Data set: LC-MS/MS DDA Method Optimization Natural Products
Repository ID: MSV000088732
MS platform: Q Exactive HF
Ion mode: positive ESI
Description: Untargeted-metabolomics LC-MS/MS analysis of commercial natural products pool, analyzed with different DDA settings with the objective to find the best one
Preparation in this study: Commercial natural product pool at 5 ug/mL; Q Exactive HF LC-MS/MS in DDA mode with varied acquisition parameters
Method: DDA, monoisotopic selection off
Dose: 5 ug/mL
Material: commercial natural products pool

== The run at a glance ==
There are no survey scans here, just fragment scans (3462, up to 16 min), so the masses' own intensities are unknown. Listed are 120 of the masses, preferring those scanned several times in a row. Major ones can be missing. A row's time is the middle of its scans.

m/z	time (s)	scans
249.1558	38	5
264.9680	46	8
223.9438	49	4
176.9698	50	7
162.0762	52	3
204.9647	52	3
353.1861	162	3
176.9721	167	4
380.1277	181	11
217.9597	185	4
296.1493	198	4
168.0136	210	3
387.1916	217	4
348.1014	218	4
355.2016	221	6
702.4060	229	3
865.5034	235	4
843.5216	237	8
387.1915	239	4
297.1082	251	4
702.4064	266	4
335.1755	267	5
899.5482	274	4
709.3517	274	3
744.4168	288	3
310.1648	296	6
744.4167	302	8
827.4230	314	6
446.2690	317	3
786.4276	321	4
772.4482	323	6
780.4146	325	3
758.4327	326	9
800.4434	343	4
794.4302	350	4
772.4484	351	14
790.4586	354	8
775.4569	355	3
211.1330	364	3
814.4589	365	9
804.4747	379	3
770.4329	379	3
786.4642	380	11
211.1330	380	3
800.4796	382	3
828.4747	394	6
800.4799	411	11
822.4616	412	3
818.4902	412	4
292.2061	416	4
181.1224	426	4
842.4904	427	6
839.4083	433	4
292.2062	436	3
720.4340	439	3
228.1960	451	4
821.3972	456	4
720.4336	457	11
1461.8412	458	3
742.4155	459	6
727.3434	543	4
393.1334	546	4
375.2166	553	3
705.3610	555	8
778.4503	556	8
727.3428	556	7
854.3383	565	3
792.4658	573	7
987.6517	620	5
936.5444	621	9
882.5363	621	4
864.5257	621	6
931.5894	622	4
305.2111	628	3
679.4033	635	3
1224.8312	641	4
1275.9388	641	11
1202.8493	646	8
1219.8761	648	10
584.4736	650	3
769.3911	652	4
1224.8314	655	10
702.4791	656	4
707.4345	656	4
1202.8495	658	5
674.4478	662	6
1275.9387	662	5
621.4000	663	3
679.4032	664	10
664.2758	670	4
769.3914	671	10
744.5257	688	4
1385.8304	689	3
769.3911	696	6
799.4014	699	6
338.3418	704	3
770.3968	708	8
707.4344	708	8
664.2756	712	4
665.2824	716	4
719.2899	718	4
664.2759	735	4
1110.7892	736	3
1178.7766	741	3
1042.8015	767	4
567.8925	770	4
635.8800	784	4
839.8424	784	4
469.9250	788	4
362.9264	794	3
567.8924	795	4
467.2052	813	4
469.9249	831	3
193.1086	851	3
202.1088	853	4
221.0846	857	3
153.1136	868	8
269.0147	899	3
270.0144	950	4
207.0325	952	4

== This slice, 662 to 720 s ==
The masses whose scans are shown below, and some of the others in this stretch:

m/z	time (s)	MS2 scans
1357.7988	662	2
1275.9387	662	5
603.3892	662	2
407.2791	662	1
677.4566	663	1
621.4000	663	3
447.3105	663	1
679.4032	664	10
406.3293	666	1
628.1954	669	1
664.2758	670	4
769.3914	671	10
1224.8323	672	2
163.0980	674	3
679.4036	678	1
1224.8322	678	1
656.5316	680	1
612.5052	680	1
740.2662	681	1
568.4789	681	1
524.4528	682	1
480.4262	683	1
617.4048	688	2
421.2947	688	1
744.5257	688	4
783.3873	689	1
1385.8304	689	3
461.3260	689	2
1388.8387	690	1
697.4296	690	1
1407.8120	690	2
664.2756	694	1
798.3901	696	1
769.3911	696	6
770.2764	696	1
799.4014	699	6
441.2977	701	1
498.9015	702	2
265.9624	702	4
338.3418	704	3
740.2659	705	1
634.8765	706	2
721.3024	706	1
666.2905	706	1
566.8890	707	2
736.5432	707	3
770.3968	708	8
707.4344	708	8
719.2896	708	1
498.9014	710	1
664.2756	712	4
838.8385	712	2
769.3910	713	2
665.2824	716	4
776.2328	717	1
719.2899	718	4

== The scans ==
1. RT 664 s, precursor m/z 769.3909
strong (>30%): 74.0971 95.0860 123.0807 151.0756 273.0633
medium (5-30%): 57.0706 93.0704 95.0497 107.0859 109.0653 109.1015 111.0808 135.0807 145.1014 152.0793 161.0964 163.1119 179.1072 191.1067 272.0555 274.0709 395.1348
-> Ion C41H57N2O12+, likely [M+H]+ of C41H56N2O12; structure open.
Possible structures for C41H56N2O12 [M+H]+ (probability): CCN(CC)C(=O)COc1cc2c(O)c3c(O)c(C)c4c(c13)C(=O)C(C)(OC=CC(OC)C(C)C(O)C(C)C(O)C(C)C(O)C(C)C=CC=C(C)C(=O)N2)O4, p=0.29; CCCNCc1c2c(O)c3c(O)c(C)c4c(c3c1O)C(=O)C(C)(OC=CC(OC)C(C)C(OC(C)=O)C(C)C(O)C(C)C(O)C(C)C=CC=C(C)C(=O)N2)O4, p=0.07; other, p=0.64

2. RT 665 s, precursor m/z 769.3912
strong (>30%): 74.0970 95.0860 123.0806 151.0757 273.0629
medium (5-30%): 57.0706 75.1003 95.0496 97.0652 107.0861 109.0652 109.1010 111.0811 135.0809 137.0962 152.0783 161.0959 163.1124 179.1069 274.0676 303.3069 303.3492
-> Ion C41H57N2O12+, likely [M+H]+ of C41H56N2O12; structure open.
Possible structures for C41H56N2O12 [M+H]+ (probability): CCN(CC)C(=O)COc1cc2c(O)c3c(O)c(C)c4c(c13)C(=O)C(C)(OC=CC(OC)C(C)C(O)C(C)C(O)C(C)C(O)C(C)C=CC=C(C)C(=O)N2)O4, p=0.29; CCCNCc1c2c(O)c3c(O)c(C)c4c(c3c1O)C(=O)C(C)(OC=CC(OC)C(C)C(OC(C)=O)C(C)C(O)C(C)C(O)C(C)C=CC=C(C)C(=O)N2)O4, p=0.07; other, p=0.64

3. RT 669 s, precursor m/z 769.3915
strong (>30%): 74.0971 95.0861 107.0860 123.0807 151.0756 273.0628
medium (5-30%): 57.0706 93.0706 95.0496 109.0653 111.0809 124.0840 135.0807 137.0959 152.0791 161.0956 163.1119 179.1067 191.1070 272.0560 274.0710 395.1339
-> Ion C41H57N2O12+, likely [M+H]+ of C41H56N2O12; structure open.
Possible structures for C41H56N2O12 [M+H]+ (probability): CCN(CC)C(=O)COc1cc2c(O)c3c(O)c(C)c4c(c13)C(=O)C(C)(OC=CC(OC)C(C)C(O)C(C)C(O)C(C)C(O)C(C)C=CC=C(C)C(=O)N2)O4, p=0.29; CCCNCc1c2c(O)c3c(O)c(C)c4c(c3c1O)C(=O)C(C)(OC=CC(OC)C(C)C(OC(C)=O)C(C)C(O)C(C)C(O)C(C)C=CC=C(C)C(=O)N2)O4, p=0.07; other, p=0.64

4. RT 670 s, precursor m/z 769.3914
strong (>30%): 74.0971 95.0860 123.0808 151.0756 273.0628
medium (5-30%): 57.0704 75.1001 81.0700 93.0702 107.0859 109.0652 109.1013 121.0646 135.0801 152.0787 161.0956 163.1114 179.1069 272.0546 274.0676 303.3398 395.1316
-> Ion C41H57N2O12+, likely [M+H]+ of C41H56N2O12; structure open.
Possible structures for C41H56N2O12 [M+H]+ (probability): CCN(CC)C(=O)COc1cc2c(O)c3c(O)c(C)c4c(c13)C(=O)C(C)(OC=CC(OC)C(C)C(O)C(C)C(O)C(C)C(O)C(C)C=CC=C(C)C(=O)N2)O4, p=0.29; CCCNCc1c2c(O)c3c(O)c(C)c4c(c3c1O)C(=O)C(C)(OC=CC(OC)C(C)C(OC(C)=O)C(C)C(O)C(C)C(O)C(C)C=CC=C(C)C(=O)N2)O4, p=0.07; other, p=0.64

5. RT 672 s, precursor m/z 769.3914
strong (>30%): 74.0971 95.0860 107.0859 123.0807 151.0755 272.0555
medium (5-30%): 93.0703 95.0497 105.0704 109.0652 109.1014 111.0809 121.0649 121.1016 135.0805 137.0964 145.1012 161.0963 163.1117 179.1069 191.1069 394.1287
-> Ion C41H57N2O12+, likely [M+H]+ of C41H56N2O12; structure open.
Possible structures for C41H56N2O12 [M+H]+ (probability): CCN(CC)C(=O)COc1cc2c(O)c3c(O)c(C)c4c(c13)C(=O)C(C)(OC=CC(OC)C(C)C(O)C(C)C(O)C(C)C(O)C(C)C=CC=C(C)C(=O)N2)O4, p=0.29; CCCNCc1c2c(O)c3c(O)c(C)c4c(c3c1O)C(=O)C(C)(OC=CC(OC)C(C)C(OC(C)=O)C(C)C(O)C(C)C(O)C(C)C=CC=C(C)C(=O)N2)O4, p=0.07; other, p=0.64

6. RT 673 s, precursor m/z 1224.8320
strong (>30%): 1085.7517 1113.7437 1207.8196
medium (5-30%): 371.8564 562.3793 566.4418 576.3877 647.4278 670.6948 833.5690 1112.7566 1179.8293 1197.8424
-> Ion C62H111N11NaO12+, likely [M+Na]+ of C62H111N11O12; structure open.
Possible structures for C62H111N11O12 [M+Na]+ (probability): CC=CCC(C)C(O)C1C(=O)NC(CC)C(=O)N(C)CC(=O)N(C)C(C(C)C)C(=O)NC(C(C)C)C(=O)N(C)C(CC(C)C)C(=O)NC(CC)C(=O)NC(C)C(=O)N(C)C(CC(C)C)C(=O)N(C)C(CC(C)C)C(=O)N(C)C(C(C)C)C(=O)N1C, p=0.06; CC=CCC(C)C(O)C1C(=O)NC(CC)C(=O)N(C)CC(=O)N(C)C(C(C)CC)C(=O)NC(C(C)C)C(=O)N(C)C(CC(C)C)C(=O)NC(C)C(=O)NC(C)C(=O)N(C)C(CC(C)C)C(=O)N(C)C(CC(C)C)C(=O)N(C)C(C(C)C)C(=O)N1C, p=0.05; CC=CCC(C)C(O)C1C(=O)NC(CC)C(=O)N(C)CC(=O)N(CC)C(C(C)C)C(=O)NC(C(C)C)C(=O)N(C)C(CC(C)C)C(=O)NC(C)C(=O)NC(C)C(=O)N(C)C(CC(C)C)C(=O)N(C)C(CC(C)C)C(=O)N(C)C(C(C)C)C(=O)N1C, p=0.05; other, p=0.84

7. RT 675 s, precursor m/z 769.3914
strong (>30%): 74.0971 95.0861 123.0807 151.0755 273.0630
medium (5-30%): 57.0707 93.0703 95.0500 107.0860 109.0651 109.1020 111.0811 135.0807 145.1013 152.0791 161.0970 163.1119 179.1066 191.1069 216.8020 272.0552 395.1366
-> Ion C41H57N2O12+, likely [M+H]+ of C41H56N2O12; structure open.
Possible structures for C41H56N2O12 [M+H]+ (probability): CCN(CC)C(=O)COc1cc2c(O)c3c(O)c(C)c4c(c13)C(=O)C(C)(OC=CC(OC)C(C)C(O)C(C)C(O)C(C)C(O)C(C)C=CC=C(C)C(=O)N2)O4, p=0.29; CCCNCc1c2c(O)c3c(O)c(C)c4c(c3c1O)C(=O)C(C)(OC=CC(OC)C(C)C(OC(C)=O)C(C)C(O)C(C)C(O)C(C)C=CC=C(C)C(=O)N2)O4, p=0.07; other, p=0.64

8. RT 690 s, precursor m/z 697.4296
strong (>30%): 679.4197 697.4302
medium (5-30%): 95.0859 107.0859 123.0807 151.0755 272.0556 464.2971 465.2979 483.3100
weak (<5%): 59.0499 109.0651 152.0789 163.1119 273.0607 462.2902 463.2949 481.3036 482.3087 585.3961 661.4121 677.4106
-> Losses from the precursor: H2O to 679.4197. Low-mass fragments fit 163.1119 C11H15O+, 151.0755 C9H11O2+, 123.0807 C8H11O+, 107.0859 C8H11+, 95.0859 C7H11+.

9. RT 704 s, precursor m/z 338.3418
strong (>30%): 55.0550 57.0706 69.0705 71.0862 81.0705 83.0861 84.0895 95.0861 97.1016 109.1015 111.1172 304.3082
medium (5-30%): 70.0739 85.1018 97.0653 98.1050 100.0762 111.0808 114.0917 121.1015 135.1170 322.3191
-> Likely the lipid FA 22:1 amide (C22H43NO, [M+H]+).

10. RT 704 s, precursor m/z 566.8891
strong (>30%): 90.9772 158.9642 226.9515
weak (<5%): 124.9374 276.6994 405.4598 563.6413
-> Likely salt cluster ion.

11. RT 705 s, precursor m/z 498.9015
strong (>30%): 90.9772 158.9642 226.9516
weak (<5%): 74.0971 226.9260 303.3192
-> Likely salt cluster ion.

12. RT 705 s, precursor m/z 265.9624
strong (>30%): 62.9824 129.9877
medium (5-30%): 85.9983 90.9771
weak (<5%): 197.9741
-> Likely inorganic or metal-containing ion.

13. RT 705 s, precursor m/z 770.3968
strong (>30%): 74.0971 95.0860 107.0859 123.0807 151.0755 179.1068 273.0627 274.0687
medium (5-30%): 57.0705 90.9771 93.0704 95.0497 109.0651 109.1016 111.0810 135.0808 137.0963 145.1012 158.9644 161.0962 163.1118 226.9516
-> Tentative composition C41H57N2O12+. The selected precursor is its M+1 isotope peak.

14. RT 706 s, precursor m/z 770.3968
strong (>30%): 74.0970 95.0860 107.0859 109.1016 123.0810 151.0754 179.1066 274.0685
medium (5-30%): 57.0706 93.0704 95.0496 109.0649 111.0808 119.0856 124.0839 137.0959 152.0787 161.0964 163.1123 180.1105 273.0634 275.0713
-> Tentative composition C41H57N2O12+. The selected precursor is its M+1 isotope peak.

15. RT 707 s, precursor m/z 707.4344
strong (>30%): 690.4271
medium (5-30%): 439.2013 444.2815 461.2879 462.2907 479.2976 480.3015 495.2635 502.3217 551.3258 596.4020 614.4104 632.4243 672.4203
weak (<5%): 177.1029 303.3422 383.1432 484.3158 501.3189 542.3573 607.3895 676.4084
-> Ion formula C37H64NaO11+; adduct and structure open. This scan alone may not settle the call.

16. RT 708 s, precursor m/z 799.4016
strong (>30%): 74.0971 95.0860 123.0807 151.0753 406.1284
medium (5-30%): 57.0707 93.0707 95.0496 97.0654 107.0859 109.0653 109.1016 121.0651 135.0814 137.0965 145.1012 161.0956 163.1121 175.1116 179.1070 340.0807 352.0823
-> Tentative composition C42H59N2O13+.

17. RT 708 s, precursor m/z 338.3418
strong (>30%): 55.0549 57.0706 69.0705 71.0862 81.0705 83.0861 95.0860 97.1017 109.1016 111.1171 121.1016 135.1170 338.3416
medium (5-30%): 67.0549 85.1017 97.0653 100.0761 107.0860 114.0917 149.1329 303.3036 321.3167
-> Losses from the precursor: NH3 to 321.3167. Ion C22H44NO+, likely [M+H]+ of C22H43NO; structure open. Likely class: Fatty Acyls.

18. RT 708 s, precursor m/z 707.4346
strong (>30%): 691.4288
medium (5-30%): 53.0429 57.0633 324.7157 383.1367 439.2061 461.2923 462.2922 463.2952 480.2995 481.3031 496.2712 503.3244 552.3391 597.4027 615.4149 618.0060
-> Ion formula C37H64NaO11+; adduct and structure open. This scan alone may not settle the call. Some main peaks are unassigned, so the spectrum may be mixed.

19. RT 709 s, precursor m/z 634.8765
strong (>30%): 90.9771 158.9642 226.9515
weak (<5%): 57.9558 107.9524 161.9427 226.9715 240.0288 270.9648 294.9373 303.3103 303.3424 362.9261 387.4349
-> Likely salt cluster ion.

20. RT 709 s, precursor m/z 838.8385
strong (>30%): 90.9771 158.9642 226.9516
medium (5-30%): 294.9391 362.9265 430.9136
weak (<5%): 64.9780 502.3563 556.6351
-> Likely salt cluster ion. This scan alone may not settle the call.

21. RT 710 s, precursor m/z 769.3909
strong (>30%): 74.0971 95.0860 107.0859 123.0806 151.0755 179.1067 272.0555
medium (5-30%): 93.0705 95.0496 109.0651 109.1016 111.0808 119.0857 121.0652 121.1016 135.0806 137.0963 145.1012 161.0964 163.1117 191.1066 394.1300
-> Ion C41H57N2O12+, likely [M+H]+ of C41H56N2O12; structure open.
Possible structures for C41H56N2O12 [M+H]+ (probability): CCN(CC)C(=O)COc1cc2c(O)c3c(O)c(C)c4c(c13)C(=O)C(C)(OC=CC(OC)C(C)C(O)C(C)C(O)C(C)C(O)C(C)C=CC=C(C)C(=O)N2)O4, p=0.29; CCCNCc1c2c(O)c3c(O)c(C)c4c(c3c1O)C(=O)C(C)(OC=CC(OC)C(C)C(OC(C)=O)C(C)C(O)C(C)C(O)C(C)C=CC=C(C)C(=O)N2)O4, p=0.07; other, p=0.64

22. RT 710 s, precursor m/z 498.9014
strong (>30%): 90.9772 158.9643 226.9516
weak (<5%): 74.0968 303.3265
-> Likely salt cluster ion.

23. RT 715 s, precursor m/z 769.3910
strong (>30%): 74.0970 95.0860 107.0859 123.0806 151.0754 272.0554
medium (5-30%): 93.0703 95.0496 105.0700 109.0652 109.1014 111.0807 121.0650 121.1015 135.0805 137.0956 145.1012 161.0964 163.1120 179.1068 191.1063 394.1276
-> Ion C41H57N2O12+, likely [M+H]+ of C41H56N2O12; structure open.
Possible structures for C41H56N2O12 [M+H]+ (probability): CCN(CC)C(=O)COc1cc2c(O)c3c(O)c(C)c4c(c13)C(=O)C(C)(OC=CC(OC)C(C)C(O)C(C)C(O)C(C)C(O)C(C)C=CC=C(C)C(=O)N2)O4, p=0.29; CCCNCc1c2c(O)c3c(O)c(C)c4c(c3c1O)C(=O)C(C)(OC=CC(OC)C(C)C(OC(C)=O)C(C)C(O)C(C)C(O)C(C)C=CC=C(C)C(=O)N2)O4, p=0.07; other, p=0.64

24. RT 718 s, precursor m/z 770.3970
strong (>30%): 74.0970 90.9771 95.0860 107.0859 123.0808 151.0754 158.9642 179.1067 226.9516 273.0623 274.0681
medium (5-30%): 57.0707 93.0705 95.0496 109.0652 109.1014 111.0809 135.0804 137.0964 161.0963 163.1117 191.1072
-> Tentative composition C41H57N2O12+. The selected precursor is its M+1 isotope peak.

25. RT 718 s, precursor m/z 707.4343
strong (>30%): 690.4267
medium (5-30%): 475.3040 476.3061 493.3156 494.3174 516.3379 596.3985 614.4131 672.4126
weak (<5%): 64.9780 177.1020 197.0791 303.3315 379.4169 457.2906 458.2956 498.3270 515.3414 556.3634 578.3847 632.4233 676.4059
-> Ion formula C37H64NaO11+; adduct and structure open. This scan alone may not settle the call.

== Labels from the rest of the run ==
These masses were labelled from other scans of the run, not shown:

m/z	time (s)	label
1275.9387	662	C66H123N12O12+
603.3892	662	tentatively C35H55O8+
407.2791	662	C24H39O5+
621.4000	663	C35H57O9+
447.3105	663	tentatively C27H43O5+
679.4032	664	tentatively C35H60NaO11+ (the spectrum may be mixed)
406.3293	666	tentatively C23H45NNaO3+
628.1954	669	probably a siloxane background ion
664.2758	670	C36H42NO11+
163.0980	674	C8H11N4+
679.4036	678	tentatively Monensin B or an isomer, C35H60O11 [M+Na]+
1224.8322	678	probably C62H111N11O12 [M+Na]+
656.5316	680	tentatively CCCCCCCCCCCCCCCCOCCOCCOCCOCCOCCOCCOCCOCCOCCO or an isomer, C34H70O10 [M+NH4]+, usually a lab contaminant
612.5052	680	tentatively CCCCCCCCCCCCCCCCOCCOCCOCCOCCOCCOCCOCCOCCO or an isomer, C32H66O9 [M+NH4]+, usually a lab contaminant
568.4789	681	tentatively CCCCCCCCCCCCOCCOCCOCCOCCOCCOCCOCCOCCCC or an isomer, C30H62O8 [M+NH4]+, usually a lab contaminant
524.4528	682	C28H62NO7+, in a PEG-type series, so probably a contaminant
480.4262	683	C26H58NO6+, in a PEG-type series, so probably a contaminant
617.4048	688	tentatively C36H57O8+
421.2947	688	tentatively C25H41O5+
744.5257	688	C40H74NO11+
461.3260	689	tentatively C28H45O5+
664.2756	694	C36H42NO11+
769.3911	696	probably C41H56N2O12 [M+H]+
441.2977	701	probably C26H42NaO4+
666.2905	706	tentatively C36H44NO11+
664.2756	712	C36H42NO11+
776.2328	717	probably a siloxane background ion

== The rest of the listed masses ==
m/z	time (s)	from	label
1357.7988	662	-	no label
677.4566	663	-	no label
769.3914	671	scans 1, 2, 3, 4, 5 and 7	probably C41H56N2O12 [M+H]+
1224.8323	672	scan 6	probably C62H111N11O12 [M+Na]+
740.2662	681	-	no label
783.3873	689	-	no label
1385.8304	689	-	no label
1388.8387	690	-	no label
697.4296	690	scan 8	no label
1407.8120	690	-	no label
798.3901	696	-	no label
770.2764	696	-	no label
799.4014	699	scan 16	tentatively C42H59N2O13+
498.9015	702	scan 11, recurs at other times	probably a salt cluster ion (perhaps background, or a peak's tail)
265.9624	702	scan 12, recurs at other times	probably an inorganic or metal-containing ion (perhaps background, or a peak's tail)
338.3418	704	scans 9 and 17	likely FA 22:1 amide, C22H43NO [M+H]+, usually a lab contaminant
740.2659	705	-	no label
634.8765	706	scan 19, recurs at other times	probably a salt cluster ion (perhaps background, or a peak's tail)
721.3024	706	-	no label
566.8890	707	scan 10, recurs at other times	probably a salt cluster ion (perhaps background, or a peak's tail)
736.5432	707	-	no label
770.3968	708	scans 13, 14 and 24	perhaps an isotope peak of C41H57N2O12+
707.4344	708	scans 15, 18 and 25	probably C37H64NaO11+
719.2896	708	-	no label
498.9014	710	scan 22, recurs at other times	probably a salt cluster ion (perhaps background, or a peak's tail)
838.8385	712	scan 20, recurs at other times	probably a salt cluster ion (perhaps background, or a peak's tail)
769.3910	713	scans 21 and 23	probably C41H56N2O12 [M+H]+
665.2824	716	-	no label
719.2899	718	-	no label